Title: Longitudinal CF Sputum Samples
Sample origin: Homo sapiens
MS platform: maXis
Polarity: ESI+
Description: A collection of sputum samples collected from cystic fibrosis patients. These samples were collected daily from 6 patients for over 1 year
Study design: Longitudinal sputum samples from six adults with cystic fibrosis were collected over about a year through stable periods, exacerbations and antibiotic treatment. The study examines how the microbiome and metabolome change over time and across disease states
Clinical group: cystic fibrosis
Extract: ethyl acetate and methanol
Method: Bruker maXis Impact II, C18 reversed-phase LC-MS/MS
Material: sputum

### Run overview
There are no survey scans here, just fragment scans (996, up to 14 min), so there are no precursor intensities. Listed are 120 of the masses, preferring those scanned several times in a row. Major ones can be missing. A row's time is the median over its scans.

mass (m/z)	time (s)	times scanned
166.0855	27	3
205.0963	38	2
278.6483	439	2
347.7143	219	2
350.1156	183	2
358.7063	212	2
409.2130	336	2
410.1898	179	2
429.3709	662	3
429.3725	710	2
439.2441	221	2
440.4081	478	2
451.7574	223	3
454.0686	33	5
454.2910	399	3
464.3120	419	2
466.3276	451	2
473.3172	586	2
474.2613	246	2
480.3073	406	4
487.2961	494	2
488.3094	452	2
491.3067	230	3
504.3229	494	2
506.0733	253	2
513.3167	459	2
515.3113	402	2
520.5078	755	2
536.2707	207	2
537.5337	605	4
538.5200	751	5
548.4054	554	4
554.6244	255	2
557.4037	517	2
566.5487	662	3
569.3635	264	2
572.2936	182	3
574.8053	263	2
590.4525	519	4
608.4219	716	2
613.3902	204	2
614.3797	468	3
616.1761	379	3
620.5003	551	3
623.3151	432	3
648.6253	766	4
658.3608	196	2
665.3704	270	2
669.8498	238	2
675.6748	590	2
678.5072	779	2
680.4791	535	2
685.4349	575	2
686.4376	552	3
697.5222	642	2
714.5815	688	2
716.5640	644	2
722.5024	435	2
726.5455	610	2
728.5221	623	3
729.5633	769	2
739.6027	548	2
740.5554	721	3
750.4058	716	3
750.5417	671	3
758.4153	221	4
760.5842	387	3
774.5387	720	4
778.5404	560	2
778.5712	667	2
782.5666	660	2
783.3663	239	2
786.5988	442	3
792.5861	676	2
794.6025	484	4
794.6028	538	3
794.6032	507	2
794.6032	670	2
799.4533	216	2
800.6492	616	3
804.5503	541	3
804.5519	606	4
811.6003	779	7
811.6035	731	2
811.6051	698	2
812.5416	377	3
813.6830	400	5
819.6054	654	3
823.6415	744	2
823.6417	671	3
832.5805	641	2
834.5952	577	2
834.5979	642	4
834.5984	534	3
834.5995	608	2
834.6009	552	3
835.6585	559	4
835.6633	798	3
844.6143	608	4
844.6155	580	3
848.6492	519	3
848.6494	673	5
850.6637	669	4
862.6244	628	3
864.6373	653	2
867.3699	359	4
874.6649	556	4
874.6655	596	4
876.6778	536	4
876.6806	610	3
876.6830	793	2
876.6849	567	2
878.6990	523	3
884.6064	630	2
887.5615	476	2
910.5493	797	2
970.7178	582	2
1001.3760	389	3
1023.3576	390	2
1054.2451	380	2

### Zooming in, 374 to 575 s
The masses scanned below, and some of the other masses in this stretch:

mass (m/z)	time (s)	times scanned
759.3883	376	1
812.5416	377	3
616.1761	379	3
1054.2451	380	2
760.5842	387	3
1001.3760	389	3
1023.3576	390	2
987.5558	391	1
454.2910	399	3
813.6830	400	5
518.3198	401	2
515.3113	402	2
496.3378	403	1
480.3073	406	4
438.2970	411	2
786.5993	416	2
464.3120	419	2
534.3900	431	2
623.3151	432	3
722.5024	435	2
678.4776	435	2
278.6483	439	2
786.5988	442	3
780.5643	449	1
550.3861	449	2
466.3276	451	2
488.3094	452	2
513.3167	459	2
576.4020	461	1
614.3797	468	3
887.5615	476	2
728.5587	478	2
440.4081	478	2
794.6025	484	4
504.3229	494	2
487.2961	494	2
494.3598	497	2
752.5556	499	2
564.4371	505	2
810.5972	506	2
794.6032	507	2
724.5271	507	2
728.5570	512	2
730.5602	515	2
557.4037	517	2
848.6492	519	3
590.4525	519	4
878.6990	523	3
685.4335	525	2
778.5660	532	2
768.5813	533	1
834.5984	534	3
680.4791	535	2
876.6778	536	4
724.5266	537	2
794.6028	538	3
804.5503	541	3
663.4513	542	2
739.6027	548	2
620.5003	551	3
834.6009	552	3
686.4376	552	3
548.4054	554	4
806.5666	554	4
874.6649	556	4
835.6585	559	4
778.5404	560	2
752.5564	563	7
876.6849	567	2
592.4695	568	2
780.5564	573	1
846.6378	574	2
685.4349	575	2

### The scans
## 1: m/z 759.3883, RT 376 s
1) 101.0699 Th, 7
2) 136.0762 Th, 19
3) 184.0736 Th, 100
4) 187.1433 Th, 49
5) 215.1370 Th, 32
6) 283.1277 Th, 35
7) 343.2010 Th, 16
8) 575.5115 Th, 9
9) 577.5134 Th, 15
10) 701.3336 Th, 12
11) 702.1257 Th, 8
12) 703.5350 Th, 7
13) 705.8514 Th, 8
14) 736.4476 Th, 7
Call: Small ions: 136.0762 C8H10NO+, 101.0699 C4H9N2O+. No confident formula. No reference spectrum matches.

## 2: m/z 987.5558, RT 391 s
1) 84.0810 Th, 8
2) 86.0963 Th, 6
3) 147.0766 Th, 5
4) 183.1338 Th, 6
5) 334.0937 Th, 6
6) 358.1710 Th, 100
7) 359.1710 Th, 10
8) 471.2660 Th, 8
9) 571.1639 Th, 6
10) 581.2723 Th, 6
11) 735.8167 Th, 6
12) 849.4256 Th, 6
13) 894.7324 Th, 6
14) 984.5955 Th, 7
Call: Small ions: 86.0963 C5H12N+, 84.0810 C5H10N+. No confident formula. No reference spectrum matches.

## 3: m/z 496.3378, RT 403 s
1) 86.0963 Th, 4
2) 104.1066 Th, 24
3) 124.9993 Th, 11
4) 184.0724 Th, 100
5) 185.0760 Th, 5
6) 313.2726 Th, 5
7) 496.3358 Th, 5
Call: [M+H]+ of LPC 16:0, C24H50NO7P (rule-based lipid annotation).

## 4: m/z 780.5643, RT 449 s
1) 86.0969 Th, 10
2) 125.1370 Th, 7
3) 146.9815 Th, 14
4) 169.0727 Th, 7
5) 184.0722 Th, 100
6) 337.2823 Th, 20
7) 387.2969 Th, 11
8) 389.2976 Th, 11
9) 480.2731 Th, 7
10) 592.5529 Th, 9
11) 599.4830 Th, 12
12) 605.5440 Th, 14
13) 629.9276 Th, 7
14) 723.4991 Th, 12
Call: Small ions: 86.0969 C5H12N+. No confident formula. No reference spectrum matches.

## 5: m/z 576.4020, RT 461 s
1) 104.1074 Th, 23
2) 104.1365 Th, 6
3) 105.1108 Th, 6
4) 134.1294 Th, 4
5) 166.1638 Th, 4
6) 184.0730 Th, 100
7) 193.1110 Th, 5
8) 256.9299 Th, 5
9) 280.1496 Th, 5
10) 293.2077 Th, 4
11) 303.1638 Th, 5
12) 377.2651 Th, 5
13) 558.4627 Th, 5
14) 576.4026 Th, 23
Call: lysophosphatidylcholine; LPC 22:2; C30H58NO7P; [M+H]+.

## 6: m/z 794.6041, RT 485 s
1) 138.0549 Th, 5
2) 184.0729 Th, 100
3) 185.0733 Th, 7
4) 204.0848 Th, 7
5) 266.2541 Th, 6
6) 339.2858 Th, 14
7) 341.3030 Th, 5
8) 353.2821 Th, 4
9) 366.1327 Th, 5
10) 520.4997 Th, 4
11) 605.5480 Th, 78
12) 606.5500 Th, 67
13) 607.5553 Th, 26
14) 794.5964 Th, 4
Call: Level 3: PC O-38:5 | C46H84NO7P | [M+H]+. Sum composition; the individual chains are not resolved.

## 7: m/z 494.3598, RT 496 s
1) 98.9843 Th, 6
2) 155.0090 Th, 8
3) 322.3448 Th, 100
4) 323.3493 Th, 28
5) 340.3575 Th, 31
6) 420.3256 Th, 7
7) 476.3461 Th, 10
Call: [M+H]+ of C25H52NO6P. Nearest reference: LPE O-20:1; the fit is partial. The chain is known only by its carbons and double bonds.

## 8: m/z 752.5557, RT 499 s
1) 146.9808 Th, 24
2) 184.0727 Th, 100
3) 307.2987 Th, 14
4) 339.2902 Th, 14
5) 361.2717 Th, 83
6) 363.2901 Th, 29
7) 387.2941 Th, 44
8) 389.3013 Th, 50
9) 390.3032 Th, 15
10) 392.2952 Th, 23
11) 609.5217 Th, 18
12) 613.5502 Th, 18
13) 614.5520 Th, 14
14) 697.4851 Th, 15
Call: Composition C43H79NO7P+; not identified further.

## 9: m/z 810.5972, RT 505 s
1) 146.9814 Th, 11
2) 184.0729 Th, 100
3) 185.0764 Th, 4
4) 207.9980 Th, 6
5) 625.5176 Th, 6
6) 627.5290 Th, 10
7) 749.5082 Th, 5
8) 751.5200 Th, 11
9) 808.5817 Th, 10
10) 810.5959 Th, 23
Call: Composition C44H86NNaO8P+; not identified further. Likely class: Glycerophospholipids.

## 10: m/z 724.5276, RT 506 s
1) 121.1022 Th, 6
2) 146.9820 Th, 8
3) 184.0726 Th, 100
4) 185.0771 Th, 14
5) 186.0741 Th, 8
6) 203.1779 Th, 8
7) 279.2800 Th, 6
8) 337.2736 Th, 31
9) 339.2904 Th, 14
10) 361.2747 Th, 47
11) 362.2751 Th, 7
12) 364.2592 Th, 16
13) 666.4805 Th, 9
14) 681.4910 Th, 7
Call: Assigned product ions: 666.4805 C38H69NO6P+, 364.2592 C18H39NO4P+, 337.2736 C21H37O3+, 203.1779 C15H23+. Composition C41H75NO7P+; not identified further.

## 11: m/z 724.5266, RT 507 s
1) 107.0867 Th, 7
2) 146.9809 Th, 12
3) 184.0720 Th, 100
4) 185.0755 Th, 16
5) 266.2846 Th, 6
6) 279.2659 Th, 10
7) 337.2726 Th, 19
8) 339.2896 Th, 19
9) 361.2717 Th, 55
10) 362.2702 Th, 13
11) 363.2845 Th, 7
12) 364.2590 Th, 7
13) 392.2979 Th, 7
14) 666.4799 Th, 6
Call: Composition C41H75NO7P+; not identified further.

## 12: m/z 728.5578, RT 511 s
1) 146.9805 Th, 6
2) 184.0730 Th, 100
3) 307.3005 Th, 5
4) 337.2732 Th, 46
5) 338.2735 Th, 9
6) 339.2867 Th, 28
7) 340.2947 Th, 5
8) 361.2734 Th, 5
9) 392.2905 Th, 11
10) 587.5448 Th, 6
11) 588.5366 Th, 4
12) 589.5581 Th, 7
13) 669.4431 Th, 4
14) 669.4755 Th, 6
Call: Composition C41H79NO7P+; not identified further.

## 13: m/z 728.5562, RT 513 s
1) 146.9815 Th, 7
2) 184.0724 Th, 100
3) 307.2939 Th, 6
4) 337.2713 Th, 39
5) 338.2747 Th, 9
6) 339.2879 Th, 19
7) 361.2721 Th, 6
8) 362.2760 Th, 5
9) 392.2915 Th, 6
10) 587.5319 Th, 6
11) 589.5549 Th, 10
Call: Composition C41H79NO7P+; not identified further.

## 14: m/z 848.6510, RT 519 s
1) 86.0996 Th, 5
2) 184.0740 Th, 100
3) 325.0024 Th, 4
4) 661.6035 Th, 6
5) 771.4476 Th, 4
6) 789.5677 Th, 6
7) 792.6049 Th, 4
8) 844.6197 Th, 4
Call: ether phosphatidylcholine; PC O-42:6; C50H90NO7P; [M+H]+.

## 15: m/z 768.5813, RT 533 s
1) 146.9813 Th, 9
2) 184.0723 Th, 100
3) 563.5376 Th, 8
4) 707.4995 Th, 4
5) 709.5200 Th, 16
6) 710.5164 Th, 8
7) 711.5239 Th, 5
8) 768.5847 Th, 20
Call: C42H84NNaO7P+ fits the precursor's mass; [M+Na]+ of C42H84NO7P. Structure not assigned.

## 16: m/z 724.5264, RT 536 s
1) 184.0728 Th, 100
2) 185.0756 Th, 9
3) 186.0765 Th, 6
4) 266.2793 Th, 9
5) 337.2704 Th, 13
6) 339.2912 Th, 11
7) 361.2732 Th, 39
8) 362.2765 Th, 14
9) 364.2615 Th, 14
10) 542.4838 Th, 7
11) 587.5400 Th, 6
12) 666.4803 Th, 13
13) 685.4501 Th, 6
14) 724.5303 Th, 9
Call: Composition C41H75NO7P+; not identified further.

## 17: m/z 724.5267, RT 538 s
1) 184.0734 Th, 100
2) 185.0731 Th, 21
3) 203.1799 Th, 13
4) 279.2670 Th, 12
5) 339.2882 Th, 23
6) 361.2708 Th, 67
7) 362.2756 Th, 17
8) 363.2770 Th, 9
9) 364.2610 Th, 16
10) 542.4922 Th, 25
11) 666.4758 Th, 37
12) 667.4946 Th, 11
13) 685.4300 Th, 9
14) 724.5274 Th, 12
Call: Composition C41H75NO7P+; not identified further.

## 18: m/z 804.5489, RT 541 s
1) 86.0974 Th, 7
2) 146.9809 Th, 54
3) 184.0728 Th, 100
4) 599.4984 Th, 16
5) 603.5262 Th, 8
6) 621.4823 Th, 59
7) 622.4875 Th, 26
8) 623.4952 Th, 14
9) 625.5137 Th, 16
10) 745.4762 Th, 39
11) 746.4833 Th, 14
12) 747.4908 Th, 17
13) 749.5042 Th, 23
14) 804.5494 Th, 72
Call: Assigned product ions: 745.4762 C41H71NaO8P+, 146.9809 C2H5NaO4P+. Composition C44H80NNaO8P+; not identified further.

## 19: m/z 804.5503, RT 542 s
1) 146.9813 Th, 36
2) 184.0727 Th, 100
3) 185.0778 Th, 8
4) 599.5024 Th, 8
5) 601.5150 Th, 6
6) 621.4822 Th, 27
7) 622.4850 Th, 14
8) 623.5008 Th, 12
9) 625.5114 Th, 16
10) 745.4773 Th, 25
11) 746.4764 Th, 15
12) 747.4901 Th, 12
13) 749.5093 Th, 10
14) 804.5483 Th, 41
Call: Fragments: 747.4901 C41H73NaO8P+, 745.4773 C41H71NaO8P+, 146.9813 C2H5NaO4P+. Composition C44H80NNaO8P+; not identified further. Likely class: Glycerophospholipids.

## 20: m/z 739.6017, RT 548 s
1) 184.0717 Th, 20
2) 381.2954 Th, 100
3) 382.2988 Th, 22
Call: Composition C42H84NaO8+; not identified further.

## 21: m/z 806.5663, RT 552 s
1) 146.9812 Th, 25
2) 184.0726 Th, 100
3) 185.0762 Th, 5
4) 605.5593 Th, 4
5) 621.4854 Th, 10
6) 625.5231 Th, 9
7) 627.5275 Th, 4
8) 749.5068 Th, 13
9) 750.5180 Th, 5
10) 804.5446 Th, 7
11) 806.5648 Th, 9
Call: Likely formula C46H80NO8P ([M+H]+, ion C46H81NO8P+).

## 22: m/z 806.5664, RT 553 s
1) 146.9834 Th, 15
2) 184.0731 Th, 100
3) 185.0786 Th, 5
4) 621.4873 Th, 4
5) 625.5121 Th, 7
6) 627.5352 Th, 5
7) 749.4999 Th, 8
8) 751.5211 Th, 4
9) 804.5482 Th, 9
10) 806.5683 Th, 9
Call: Fragment formulas: 621.4873 C41H65O4+, 146.9834 C4H4O4P+. Likely formula C46H80NO8P ([M+H]+, ion C46H81NO8P+).

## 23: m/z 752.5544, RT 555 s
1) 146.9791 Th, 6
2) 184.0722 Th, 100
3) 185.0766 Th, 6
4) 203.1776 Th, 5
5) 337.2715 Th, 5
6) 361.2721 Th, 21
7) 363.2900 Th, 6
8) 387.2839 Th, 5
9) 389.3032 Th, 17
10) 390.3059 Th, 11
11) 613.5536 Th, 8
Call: Peaks explained: 613.5536 C41H73O3+, 389.3032 C25H41O3+, 361.2721 C23H37O3+, 337.2715 C21H37O3+, 203.1776 C15H23+. Composition C43H79NO7P+; not identified further.

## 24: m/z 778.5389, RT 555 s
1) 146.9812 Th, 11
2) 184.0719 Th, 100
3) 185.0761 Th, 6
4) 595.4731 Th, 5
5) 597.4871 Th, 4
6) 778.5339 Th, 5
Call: Lipid PC 36:6 (C44H76NO8P, [M+H]+); chains and positions are not fixed.

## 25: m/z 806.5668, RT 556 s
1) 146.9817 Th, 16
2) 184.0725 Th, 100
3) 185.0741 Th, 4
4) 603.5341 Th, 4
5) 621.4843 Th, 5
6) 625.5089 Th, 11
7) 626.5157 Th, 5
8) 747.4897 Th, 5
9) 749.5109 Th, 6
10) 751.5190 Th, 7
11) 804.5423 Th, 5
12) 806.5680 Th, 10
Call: Fragments: 749.5109 C43H74O8P+, 747.4897 C43H72O8P+. Likely formula C46H80NO8P ([M+H]+, ion C46H81NO8P+).

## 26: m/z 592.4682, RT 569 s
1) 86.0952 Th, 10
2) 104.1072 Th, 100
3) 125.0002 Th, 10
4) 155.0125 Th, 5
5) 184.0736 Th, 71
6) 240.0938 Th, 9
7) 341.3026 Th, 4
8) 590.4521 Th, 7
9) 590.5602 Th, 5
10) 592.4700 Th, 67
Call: Tentative: LPC O-24:1 (C32H66NO6P, [M+H]+).

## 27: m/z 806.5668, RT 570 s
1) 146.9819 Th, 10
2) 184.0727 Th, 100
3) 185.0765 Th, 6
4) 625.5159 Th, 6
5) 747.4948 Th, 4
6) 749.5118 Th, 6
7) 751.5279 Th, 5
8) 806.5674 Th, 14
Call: Likely formula C46H80NO8P ([M+H]+, ion C46H81NO8P+). Likely class: Glycerophospholipids.

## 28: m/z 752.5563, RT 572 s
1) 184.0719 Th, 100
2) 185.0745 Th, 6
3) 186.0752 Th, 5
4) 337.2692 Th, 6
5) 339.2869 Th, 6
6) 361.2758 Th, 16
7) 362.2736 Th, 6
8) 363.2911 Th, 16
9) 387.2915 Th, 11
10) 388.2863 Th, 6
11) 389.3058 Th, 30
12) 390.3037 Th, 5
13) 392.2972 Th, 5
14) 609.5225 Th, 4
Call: Composition C43H79NO7P+; not identified further.

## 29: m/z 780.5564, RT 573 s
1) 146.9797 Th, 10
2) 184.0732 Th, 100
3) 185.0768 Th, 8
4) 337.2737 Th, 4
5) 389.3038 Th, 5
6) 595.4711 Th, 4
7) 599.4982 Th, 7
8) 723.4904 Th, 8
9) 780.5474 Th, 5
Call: Assigned product ions: 723.4904 C41H72O8P+, 599.4982 C39H67O4+, 389.3038 C25H41O3+. Likely formula C44H78NO8P ([M+H]+, ion C44H79NO8P+).

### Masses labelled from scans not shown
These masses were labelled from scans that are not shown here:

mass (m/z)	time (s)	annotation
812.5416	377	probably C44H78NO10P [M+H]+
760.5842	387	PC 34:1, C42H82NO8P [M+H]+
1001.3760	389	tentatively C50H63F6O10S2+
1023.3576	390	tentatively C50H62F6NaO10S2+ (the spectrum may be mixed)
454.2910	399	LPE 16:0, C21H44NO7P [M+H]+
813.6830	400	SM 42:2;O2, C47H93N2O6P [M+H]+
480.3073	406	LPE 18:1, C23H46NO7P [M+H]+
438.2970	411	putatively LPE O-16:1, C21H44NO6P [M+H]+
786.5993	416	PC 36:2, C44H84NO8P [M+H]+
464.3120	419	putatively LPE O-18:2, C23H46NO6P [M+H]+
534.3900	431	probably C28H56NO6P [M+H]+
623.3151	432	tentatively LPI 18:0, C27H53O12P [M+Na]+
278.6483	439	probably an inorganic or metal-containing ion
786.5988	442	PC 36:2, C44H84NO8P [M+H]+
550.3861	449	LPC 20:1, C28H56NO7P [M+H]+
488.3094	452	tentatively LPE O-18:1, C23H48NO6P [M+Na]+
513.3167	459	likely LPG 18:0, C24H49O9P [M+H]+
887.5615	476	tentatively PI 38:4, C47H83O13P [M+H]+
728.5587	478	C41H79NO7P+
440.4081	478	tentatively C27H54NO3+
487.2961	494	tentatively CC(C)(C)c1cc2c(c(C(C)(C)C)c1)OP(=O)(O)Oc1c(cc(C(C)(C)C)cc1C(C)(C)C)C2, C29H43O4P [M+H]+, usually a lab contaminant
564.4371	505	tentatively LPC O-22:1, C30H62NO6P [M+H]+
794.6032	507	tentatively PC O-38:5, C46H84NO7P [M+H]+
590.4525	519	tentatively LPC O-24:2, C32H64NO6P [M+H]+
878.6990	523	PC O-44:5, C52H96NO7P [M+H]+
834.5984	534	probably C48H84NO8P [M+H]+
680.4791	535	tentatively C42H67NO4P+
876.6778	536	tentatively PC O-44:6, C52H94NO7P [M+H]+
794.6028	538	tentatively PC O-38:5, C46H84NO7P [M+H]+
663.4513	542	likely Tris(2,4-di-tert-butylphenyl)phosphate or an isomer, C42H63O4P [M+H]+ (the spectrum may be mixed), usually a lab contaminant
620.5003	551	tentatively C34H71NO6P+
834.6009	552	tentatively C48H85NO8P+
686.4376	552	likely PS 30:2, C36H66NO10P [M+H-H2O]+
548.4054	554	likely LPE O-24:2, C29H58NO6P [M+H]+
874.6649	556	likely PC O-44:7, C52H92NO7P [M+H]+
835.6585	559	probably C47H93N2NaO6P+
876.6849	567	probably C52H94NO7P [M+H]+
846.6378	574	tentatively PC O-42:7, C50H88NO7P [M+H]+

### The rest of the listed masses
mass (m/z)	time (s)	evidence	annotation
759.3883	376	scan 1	not assigned
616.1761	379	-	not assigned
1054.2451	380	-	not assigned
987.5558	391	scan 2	not assigned
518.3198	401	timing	probably [M+Na]+ of the molecule that gives 496.3378 (LPC 16:0)
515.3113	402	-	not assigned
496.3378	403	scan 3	LPC 16:0, C24H50NO7P [M+H]+
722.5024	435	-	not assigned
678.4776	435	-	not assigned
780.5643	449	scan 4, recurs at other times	not assigned (perhaps background, or a peak's tail)
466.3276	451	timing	probably [M+H]+ of the molecule that gives 488.3094 (tentatively LPE O-18:1)
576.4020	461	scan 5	LPC 22:2, C30H58NO7P [M+H]+
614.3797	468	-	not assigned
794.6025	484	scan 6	PC O-38:5, C46H84NO7P [M+H]+
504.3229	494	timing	probably [M+NH4]+ of the molecule that gives 487.2961 (C29H43O4P), usually a lab contaminant
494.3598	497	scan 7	tentatively LPE O-20:1 or an isomer, C25H52NO6P [M+H]+
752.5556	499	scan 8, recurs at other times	C43H79NO7P+ (perhaps background, or a peak's tail)
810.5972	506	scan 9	C44H86NNaO8P+
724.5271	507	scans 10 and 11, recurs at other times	C41H75NO7P+ (perhaps background, or a peak's tail)
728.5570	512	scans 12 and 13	C41H79NO7P+
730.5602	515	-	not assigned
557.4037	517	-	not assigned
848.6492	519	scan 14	PC O-42:6, C50H90NO7P [M+H]+
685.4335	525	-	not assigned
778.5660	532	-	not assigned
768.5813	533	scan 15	probably C42H84NO7P [M+Na]+
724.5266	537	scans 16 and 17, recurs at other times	C41H75NO7P+ (perhaps background, or a peak's tail)
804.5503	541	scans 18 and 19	C44H80NNaO8P+
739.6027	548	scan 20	C42H84NaO8+
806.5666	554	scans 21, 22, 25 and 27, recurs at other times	probably C46H80NO8P [M+H]+ (perhaps background, or a peak's tail)
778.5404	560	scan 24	PC 36:6, C44H76NO8P [M+H]+
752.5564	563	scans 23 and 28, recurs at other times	C43H79NO7P+ (perhaps background, or a peak's tail)
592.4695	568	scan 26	tentatively LPC O-24:1 or an isomer, C32H66NO6P [M+H]+
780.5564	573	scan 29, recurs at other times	probably C44H78NO8P [M+H]+ (perhaps background, or a peak's tail)
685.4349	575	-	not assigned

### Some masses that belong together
- At 403 s, 2 masses probably come from one molecule, LPC 16:0 (C24H50NO7P): 496.3378 [M+H]+ and 518.3198 [M+Na]+.
- At 452 s, 2 masses probably come from one molecule, tentatively LPE O-18:1 (C23H48NO6P): 488.3094 [M+Na]+ and 466.3276 [M+H]+.
- At 494 s, 2 masses probably come from one molecule, tentatively CC(C)(C)c1cc2c(c(C(C)(C)C)c1)OP(=O)(O)Oc1c(cc(C(C)(C)C)cc1C(C)(C)C)C2 (C29H43O4P), usually a lab contaminant: 487.2961 [M+H]+ and 504.3229 [M+NH4]+.